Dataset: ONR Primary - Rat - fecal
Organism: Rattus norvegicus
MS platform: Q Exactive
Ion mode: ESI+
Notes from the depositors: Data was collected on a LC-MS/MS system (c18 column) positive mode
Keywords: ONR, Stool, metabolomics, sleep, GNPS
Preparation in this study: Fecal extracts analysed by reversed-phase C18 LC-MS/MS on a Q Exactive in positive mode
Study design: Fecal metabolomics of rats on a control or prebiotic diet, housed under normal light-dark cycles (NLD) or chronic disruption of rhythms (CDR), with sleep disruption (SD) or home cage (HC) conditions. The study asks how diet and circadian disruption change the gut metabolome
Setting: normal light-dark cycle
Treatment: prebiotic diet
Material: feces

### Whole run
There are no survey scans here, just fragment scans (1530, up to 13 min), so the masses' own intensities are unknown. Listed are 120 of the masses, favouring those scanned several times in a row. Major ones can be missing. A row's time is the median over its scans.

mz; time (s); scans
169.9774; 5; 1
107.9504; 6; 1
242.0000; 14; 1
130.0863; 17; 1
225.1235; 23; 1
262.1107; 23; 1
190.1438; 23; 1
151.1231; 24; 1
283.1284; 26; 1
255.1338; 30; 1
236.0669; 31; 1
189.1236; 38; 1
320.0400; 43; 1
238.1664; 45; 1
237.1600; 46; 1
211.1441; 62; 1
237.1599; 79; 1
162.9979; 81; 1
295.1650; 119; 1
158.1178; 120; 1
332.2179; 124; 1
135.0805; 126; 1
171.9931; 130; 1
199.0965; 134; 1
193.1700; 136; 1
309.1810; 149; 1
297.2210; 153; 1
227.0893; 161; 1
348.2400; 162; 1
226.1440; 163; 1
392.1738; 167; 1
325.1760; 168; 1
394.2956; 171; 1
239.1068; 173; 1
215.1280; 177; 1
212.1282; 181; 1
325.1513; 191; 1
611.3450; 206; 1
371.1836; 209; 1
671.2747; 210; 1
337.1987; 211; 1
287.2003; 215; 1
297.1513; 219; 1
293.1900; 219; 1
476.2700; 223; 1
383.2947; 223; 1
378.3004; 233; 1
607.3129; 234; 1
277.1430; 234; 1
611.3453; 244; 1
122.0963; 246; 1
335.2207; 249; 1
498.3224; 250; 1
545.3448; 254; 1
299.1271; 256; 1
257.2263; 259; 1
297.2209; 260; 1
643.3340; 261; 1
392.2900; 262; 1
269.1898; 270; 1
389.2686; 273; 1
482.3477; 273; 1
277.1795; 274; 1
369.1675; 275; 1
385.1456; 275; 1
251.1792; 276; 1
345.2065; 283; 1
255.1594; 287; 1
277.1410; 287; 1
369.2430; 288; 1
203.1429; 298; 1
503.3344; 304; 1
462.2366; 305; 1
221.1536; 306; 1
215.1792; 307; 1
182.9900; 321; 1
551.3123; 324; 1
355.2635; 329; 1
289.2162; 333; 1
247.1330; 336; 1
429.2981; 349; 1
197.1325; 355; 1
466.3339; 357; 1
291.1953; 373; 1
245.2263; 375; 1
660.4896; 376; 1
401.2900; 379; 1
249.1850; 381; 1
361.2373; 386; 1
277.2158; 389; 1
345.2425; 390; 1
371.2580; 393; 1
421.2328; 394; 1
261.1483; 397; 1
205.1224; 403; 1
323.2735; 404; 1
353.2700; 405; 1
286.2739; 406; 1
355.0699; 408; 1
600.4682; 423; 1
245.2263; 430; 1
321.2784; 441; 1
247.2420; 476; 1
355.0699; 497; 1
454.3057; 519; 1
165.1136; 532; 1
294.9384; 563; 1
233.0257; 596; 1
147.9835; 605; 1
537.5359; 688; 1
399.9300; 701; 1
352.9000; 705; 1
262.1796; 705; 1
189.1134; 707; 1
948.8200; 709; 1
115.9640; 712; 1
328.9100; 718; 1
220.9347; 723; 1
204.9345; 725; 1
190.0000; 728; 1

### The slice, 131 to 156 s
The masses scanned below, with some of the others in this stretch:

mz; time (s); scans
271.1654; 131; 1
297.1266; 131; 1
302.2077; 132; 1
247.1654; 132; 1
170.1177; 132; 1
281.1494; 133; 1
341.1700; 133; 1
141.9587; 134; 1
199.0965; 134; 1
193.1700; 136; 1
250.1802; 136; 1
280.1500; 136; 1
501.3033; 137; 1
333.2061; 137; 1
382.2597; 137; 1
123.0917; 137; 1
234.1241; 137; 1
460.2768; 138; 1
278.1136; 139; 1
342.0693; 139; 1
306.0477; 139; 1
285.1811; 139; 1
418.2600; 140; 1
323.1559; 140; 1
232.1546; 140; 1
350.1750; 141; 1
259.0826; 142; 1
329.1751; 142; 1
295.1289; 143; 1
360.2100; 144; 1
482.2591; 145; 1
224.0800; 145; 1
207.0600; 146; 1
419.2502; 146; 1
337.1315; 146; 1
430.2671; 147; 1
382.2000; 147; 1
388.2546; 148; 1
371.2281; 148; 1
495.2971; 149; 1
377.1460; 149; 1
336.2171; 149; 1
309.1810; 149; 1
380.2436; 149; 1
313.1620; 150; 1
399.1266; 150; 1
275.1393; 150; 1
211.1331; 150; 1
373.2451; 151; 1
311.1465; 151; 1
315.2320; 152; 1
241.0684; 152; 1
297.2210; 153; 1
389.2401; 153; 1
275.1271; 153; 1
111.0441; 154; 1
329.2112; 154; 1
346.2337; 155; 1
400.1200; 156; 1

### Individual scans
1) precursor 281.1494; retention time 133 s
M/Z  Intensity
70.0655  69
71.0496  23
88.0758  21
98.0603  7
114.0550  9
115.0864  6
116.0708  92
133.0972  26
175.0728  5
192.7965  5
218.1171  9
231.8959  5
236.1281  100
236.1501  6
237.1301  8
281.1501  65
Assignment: Best ion formula, uncertain: C14H21N2O4+. Estimated probability 0.79.
Candidates for C14H20N2O4 [M+H]+, with the chance of each: 0.17 NCCCC(NC(Cc1ccccc1)C(=O)O)C(=O)O; 0.07 2-amino-5-[[2-(4-methoxyphenyl)acetyl]amino]pentanoic acid, COc1ccc(CC(=O)NCCCC(N)C(=O)O)cc1; 0.03 NCCCC(NC(=O)CCc1ccc(O)cc1)C(=O)O (in silico); 0.73 other
Peak formulas, by exact mass: 281.1501: precursor; 236.1281: C13H18NO3+; 218.1171: C13H16NO2+; 133.0972: C5H13N2O2+; 116.0708: C5H10NO2+; 115.0864: C5H11N2O+; 114.0550: C5H8NO2+; 98.0603: C5H8NO+; 88.0758: C4H10NO+; 71.0496: C4H7O+; 70.0655: C4H8N+

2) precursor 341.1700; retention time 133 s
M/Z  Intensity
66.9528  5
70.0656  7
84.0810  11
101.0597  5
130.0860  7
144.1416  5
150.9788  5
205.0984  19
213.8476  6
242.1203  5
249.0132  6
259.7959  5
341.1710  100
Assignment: Ion formula C16H25N2O6+; adduct and structure open. A better scan would help confirm this. Estimated probability 0.96.
Candidates for C16H24N2O6 [M+H]+, with the chance of each: 0.11 Miridesap, O=C(O)C1CCCN1C(=O)CCCCC(=O)N1CCCC1C(=O)O; 0.89 other
Peak formulas, by exact mass: 341.1710: precursor; 205.0984: C11H13N2O2+; 130.0860: C6H12NO2+; 101.0597: C5H9O2+; 84.0810: C5H10N+; 70.0656: C4H8N+

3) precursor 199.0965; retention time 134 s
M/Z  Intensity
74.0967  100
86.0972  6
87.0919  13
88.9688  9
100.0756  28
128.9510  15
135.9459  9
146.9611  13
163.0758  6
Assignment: Best ion formula, uncertain: C10H15O4+. This ion alone may not settle the call. Much of the strong signal is not assigned to this ion.

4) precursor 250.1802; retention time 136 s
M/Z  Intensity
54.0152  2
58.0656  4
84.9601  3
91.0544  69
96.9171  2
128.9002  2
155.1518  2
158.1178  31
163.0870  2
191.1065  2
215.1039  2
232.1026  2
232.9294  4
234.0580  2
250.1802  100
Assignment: Likely formula C15H24NO2 ([M]+, ion C15H24NO2+). Estimated probability 0.89.
Candidates, with the chance of each: 0.21 C[N+](C)(CCCCCC(=O)O)Cc1ccccc1 as [M]+ (in silico); 0.03 8-(benzylamino)octanoic acid, O=C(O)CCCCCCCNCc1ccccc1 as [M+H]+; 0.76 other
Peak formulas, by exact mass: 250.1802: precursor; 158.1178: C8H16NO2+; 91.0544: C7H7+; 58.0656: C3H8N+

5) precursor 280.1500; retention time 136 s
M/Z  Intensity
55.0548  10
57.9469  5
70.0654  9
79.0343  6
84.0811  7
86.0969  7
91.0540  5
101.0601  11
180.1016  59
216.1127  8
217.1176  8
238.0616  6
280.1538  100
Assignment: Low-mass fragments fit 101.0601 C5H9O2+, 86.0969 C5H12N+, 84.0811 C5H10N+, 70.0654 C4H8N+, 55.0548 C4H7+.

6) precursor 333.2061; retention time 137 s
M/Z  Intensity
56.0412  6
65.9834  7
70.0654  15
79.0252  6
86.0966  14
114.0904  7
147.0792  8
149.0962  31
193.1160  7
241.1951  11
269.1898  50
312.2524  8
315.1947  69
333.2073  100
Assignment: Neutral losses: CH2O2 + H2O to 269.1898. Low-mass fragments fit 149.0962 C10H13O+, 86.0966 C5H12N+, 70.0654 C4H8N+.

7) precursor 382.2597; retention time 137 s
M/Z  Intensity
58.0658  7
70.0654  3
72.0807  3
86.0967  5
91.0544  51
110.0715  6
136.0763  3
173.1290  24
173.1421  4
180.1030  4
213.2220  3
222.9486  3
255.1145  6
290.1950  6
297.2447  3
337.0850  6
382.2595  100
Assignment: Best ion formula, uncertain: C21H36NO5+. A better scan would help confirm this. Estimated probability 0.74.
Peak formulas, by exact mass: 382.2595: precursor; 213.2220: C14H29O+; 180.1030: C10H14NO2+; 136.0763: C8H10NO+; 91.0544: C7H7+; 86.0967: C5H12N+; 72.0807: C4H10N+; 70.0654: C4H8N+; 58.0658: C3H8N+

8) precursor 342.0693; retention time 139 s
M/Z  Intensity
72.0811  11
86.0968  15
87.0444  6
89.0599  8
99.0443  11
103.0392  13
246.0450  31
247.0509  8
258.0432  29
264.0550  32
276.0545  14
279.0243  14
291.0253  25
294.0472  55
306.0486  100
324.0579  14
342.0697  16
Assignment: Neutral losses: 2 H2O to 306.0486. Low-mass fragments fit 103.0392 C4H7O3+, 99.0443 C5H7O2+, 89.0599 C4H9O2+, 87.0444 C4H7O2+, 86.0968 C5H12N+, 72.0811 C4H10N+.

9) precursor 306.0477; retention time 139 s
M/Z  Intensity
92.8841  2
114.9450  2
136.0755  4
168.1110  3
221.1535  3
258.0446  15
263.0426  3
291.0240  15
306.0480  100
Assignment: Tentative formulas, best first: C13H18Cl2NOS+, score 0.15. Neutral losses: HNCO to 263.0426, CH4S to 258.0446.

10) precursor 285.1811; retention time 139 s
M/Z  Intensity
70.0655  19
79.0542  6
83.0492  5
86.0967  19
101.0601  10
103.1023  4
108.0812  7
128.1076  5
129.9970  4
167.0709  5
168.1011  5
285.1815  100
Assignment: Best ion formula, uncertain: C14H25N2O4+. This spectrum alone may not be enough to confirm it. Estimated probability 0.70.
Peak formulas, by exact mass: 285.1815: precursor; 167.0709: C9H11O3+; 128.1076: C7H14NO+; 108.0812: C7H10N+; 101.0601: C5H9O2+; 86.0967: C5H12N+; 83.0492: C5H7O+; 79.0542: C6H7+; 70.0655: C4H8N+

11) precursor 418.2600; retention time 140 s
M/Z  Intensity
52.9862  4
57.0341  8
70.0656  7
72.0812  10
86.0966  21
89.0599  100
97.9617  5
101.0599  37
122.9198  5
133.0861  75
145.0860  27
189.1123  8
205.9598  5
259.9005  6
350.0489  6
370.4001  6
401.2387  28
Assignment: Tentative formulas, best first: C24H36NO5+, score 0.31. Low-mass fragments fit 145.0860 C7H13O3+, 133.0861 C6H13O3+, 101.0599 C5H9O2+, 89.0599 C4H9O2+, 86.0966 C5H12N+, 72.0812 C4H10N+, 70.0656 C4H8N+, 57.0341 C3H5O+.

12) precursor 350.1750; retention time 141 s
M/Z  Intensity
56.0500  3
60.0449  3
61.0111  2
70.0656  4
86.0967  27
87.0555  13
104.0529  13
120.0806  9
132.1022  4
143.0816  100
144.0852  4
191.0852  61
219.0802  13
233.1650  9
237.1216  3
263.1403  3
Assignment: Likely formula C14H27N3O5S ([M+H]+, ion C14H28N3O5S+). Estimated probability 0.99. Likely class: Carboxylic acids and derivatives.
Candidates for C14H27N3O5S [M+H]+, with the chance of each: 0.20 Ser-Met-Leu, CSCCC(NC(=O)C(N)CO)C(=O)NC(CC(C)C)C(=O)O; 0.10 Ser-Met-Ile, CCC(C)C(NC(=O)C(CCSC)NC(=O)C(N)CO)C(=O)O; 0.70 other
Peak formulas, by exact mass: 219.0802: C8H15N2O3S+; 191.0852: C7H15N2O2S+; 143.0816: C6H11N2O2+; 120.0806: C8H10N+; 104.0529: C4H10NS+; 87.0555: C3H7N2O+; 86.0967: C5H12N+; 70.0656: C4H8N+

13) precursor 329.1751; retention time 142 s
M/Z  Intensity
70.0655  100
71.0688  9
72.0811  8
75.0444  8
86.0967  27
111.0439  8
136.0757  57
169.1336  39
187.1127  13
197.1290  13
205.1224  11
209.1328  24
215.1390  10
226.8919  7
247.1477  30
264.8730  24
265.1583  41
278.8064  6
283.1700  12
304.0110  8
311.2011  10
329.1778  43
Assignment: Neutral losses: CH2O2 to 283.1700. Low-mass fragments fit 169.1336 C9H17N2O+, 136.0757 C8H10NO+, 86.0967 C5H12N+, 75.0444 C3H7O2+, 72.0811 C4H10N+, 70.0655 C4H8N+.

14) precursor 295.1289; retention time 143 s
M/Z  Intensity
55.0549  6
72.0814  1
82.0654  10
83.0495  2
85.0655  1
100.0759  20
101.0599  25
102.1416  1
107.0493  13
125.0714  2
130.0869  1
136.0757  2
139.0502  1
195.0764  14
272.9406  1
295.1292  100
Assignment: Best ion formula, uncertain: C14H19N2O5+. Estimated probability 0.69.
Peak formulas, by exact mass: 295.1292: precursor; 195.0764: C9H11N2O3+; 139.0502: C6H7N2O2+; 136.0757: C8H10NO+; 130.0869: C6H12NO2+; 125.0714: C6H9N2O+; 107.0493: C7H7O+; 101.0599: C5H9O2+; 100.0759: C5H10NO+; 85.0655: C5H9O+; 83.0495: C5H7O+; 82.0654: C5H8N+; 72.0814: C4H10N+; 55.0549: C4H7+

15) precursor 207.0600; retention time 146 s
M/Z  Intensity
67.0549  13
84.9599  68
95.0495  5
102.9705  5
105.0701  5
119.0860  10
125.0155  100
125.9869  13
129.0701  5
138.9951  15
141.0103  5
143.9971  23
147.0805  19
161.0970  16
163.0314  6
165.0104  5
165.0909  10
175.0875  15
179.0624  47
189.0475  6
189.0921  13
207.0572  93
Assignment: Probably not a sample metabolite as such: calcium adduct ion, CaC6H17NO2S+. Estimated probability 0.65.

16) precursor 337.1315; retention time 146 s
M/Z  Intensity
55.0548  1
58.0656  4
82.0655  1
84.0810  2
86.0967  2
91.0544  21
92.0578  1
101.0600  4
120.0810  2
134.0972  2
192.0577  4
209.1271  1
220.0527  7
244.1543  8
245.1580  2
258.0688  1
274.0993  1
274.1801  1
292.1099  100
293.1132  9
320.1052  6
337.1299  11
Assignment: Tentative formulas, best first: C17H22ClN2O3+, score 0.18. Neutral losses: CH3NO to 292.1099. Low-mass fragments fit 91.0544 C7H7+.

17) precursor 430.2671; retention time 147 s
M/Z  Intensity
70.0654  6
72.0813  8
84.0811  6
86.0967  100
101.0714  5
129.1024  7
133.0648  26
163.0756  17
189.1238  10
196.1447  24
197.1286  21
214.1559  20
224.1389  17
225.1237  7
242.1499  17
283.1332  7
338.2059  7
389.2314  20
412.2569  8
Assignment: Likely formula C19H35N5O6 ([M+H]+, ion C19H36N5O6+). Estimated probability 0.87.
Candidates for C19H35N5O6 [M+H]+, with the chance of each: 0.17 CC(C)CC(NC(=O)C(N)CCC(N)=O)C(=O)NC(CC(C)C)C(=O)NCC(=O)O; 0.83 other
Peak formulas, by exact mass: 412.2569: C19H34N5O5+; 242.1499: C11H20N3O3+; 225.1237: C11H17N2O3+; 224.1389: C11H18N3O2+; 214.1559: C10H20N3O2+; 197.1286: C10H17N2O2+; 196.1447: C10H18N3O+; 189.1238: C8H17N2O3+; 163.0756: C10H11O2+; 133.0648: C9H9O+; 129.1024: C6H13N2O+; 101.0714: C4H9N2O+; 86.0967: C5H12N+; 84.0811: C5H10N+; 72.0813: C4H10N+; 70.0654: C4H8N+

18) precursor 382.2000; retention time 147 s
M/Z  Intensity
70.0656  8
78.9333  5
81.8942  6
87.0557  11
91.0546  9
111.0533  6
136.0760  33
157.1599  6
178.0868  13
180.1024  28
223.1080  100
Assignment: Tentative formulas, best first: C18H29ClN5O2+, score 0.11. Low-mass fragments fit 136.0760 C8H10NO+, 91.0546 C7H7+, 87.0557 C3H7N2O+, 70.0656 C4H8N+.

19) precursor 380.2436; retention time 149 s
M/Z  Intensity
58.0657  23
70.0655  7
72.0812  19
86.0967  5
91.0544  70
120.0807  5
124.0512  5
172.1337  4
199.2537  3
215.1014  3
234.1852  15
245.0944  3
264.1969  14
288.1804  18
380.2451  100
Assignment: Best ion formula, uncertain: C21H34NO5+. Estimated probability 0.79.
Peak formulas, by exact mass: 380.2451: precursor; 288.1804: C14H26NO5+; 264.1969: C16H26NO2+; 234.1852: C15H24NO+; 172.1337: C9H18NO2+; 120.0807: C8H10N+; 91.0544: C7H7+; 86.0967: C5H12N+; 72.0812: C4H10N+; 70.0655: C4H8N+; 58.0657: C3H8N+

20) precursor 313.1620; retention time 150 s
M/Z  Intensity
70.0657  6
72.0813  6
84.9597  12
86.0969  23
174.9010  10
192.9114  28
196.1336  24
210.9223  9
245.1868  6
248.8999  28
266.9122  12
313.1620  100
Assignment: Low-mass fragments fit 86.0969 C5H12N+, 72.0813 C4H10N+, 70.0657 C4H8N+.

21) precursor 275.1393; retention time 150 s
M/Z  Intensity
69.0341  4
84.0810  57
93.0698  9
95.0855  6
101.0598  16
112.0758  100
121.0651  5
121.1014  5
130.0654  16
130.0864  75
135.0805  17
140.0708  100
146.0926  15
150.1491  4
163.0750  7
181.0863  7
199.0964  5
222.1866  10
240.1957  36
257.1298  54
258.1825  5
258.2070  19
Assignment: Likely formula C15H18N2O3 ([M+H]+, ion C15H19N2O3+). A better scan would help confirm this. Estimated probability 0.88.
Peak formulas, by exact mass: 257.1298: C15H17N2O2+; 181.0863: C10H13O3+; 163.0750: C10H11O2+; 140.0708: C7H10NO2+; 135.0805: C9H11O+; 130.0864: C6H12NO2+; 130.0654: C9H8N+; 121.1014: C9H13+; 121.0651: C8H9O+; 112.0758: C6H10NO+; 101.0598: C5H9O2+; 95.0855: C7H11+; 93.0698: C7H9+; 84.0810: C5H10N+; 69.0341: C4H5O+

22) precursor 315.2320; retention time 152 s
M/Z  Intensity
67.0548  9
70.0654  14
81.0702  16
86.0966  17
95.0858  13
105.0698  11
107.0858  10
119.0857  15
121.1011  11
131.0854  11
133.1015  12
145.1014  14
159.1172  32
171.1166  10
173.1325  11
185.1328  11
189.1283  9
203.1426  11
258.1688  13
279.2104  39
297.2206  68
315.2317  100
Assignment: Neutral losses: 2 H2O to 279.2104. Low-mass fragments fit 173.1325 C13H17+, 171.1166 C13H15+, 159.1172 C12H15+, 145.1014 C11H13+, 133.1015 C10H13+, 131.0854 C10H11+, 121.1011 C9H13+, 119.0857 C9H11+, 107.0858 C8H11+, 105.0698 C8H9+, 95.0858 C7H11+, 86.0966 C5H12N+, 81.0702 C6H9+, 70.0654 C4H8N+, 67.0548 C5H7+.

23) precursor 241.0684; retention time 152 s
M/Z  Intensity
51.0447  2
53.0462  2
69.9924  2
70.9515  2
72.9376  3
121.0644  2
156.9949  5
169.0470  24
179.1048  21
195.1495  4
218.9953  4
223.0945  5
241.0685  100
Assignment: Likely formula C9H14O6 ([M+Na]+, ion C9H14NaO6+).

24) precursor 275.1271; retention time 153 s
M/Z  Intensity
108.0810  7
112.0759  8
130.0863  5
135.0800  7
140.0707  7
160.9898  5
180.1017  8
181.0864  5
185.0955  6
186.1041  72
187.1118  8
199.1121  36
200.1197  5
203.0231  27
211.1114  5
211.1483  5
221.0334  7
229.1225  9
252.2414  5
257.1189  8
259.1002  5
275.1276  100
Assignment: Best ion formula, uncertain: C16H19O4+. Estimated probability 0.86.
Candidates for C16H18O4 [M+H]+, with the chance of each: 0.18 COc1cc2c(cc1C)C1=C(C)C(=O)OC1C(O)C2C; 0.82 other
Peak formulas, by exact mass: 275.1276: precursor; 229.1225: C15H17O2+; 211.1114: C15H15O+; 199.1121: C14H15O+; 187.1118: C13H15O+; 186.1041: C13H14O+•; 185.0955: C13H13O+; 181.0864: C10H13O3+; 135.0800: C9H11O+

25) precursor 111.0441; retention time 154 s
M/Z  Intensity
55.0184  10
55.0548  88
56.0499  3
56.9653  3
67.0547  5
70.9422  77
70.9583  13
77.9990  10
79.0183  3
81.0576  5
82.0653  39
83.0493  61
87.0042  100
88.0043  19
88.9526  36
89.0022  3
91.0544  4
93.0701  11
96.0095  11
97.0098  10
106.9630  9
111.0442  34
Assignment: Likely formula C6H6O2 ([M+H]+, ion C6H7O2+). Much of the strong signal is not assigned to this ion.

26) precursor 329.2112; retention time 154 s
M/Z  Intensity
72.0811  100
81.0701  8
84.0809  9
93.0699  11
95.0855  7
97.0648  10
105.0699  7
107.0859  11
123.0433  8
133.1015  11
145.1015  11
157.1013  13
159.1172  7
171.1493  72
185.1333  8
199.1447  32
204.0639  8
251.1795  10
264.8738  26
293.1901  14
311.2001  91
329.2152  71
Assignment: Neutral losses: H2O to 311.2001, 2 H2O to 293.1901. Low-mass fragments fit 171.1493 C9H19N2O+, 159.1172 C12H15+, 157.1013 C12H13+, 145.1015 C11H13+, 133.1015 C10H13+, 107.0859 C8H11+, 105.0699 C8H9+, 97.0648 C6H9O+, 95.0855 C7H11+, 93.0699 C7H9+, 84.0809 C5H10N+, 81.0701 C6H9+, 72.0811 C4H10N+.

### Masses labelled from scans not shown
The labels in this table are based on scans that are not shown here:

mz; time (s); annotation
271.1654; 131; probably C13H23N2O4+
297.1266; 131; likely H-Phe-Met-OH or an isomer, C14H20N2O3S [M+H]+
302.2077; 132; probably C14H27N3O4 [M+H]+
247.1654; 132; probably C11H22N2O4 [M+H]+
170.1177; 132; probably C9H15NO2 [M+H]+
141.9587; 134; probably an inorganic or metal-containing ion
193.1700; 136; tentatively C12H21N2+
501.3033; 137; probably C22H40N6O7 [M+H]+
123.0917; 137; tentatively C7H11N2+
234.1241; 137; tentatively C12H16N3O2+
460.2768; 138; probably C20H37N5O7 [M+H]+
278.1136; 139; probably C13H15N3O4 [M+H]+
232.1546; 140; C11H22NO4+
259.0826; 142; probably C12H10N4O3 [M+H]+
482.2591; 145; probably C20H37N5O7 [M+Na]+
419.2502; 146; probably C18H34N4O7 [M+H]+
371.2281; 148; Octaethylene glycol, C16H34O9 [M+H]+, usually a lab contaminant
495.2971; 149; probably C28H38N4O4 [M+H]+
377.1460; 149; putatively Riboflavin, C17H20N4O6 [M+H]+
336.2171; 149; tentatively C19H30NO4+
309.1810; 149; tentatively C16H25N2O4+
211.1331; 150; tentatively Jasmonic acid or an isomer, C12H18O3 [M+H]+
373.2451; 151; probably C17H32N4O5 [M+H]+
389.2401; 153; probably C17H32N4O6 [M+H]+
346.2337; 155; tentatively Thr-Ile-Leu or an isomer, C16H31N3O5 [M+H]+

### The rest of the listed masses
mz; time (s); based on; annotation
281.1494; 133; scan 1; tentatively C14H21N2O4+
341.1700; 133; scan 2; probably C16H25N2O6+
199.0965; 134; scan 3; tentatively C10H15O4+ (the spectrum may be mixed)
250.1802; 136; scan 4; probably C15H24NO2 [M]+
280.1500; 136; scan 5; no label
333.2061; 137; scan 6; no label
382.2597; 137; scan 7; tentatively C21H36NO5+
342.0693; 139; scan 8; no label
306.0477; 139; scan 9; no label
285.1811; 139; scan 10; tentatively C14H25N2O4+
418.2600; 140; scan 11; no label
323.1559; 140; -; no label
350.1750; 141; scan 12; probably C14H27N3O5S [M+H]+
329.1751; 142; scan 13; no label
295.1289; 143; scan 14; tentatively C14H19N2O5+
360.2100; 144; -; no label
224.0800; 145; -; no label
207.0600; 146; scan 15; probably a calcium adduct ion
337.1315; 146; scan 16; no label
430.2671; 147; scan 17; probably C19H35N5O6 [M+H]+
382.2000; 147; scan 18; no label
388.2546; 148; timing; probably [M+NH4]+ of the molecule that gives 371.2281 (Octaethylene glycol), usually a lab contaminant
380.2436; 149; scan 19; tentatively C21H34NO5+
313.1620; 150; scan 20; no label
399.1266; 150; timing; probably [M+Na]+ of the molecule that gives 377.1460 (putatively Riboflavin)
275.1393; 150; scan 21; probably C15H18N2O3 [M+H]+
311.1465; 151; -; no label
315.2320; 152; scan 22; no label
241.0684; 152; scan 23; probably C9H14O6 [M+Na]+
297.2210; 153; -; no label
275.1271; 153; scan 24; tentatively C16H19O4+
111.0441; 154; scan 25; probably C6H6O2 [M+H]+ (the spectrum may be mixed)
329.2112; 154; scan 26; no label
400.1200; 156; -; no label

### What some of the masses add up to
- At 148 s, 2 masses probably come from one molecule, Octaethylene glycol (C16H34O9), usually a lab contaminant: 371.2281 [M+H]+ and 388.2546 [M+NH4]+.
- At 149 s, 2 masses probably come from one molecule, putatively Riboflavin (C17H20N4O6): 377.1460 [M+H]+ and 399.1266 [M+Na]+.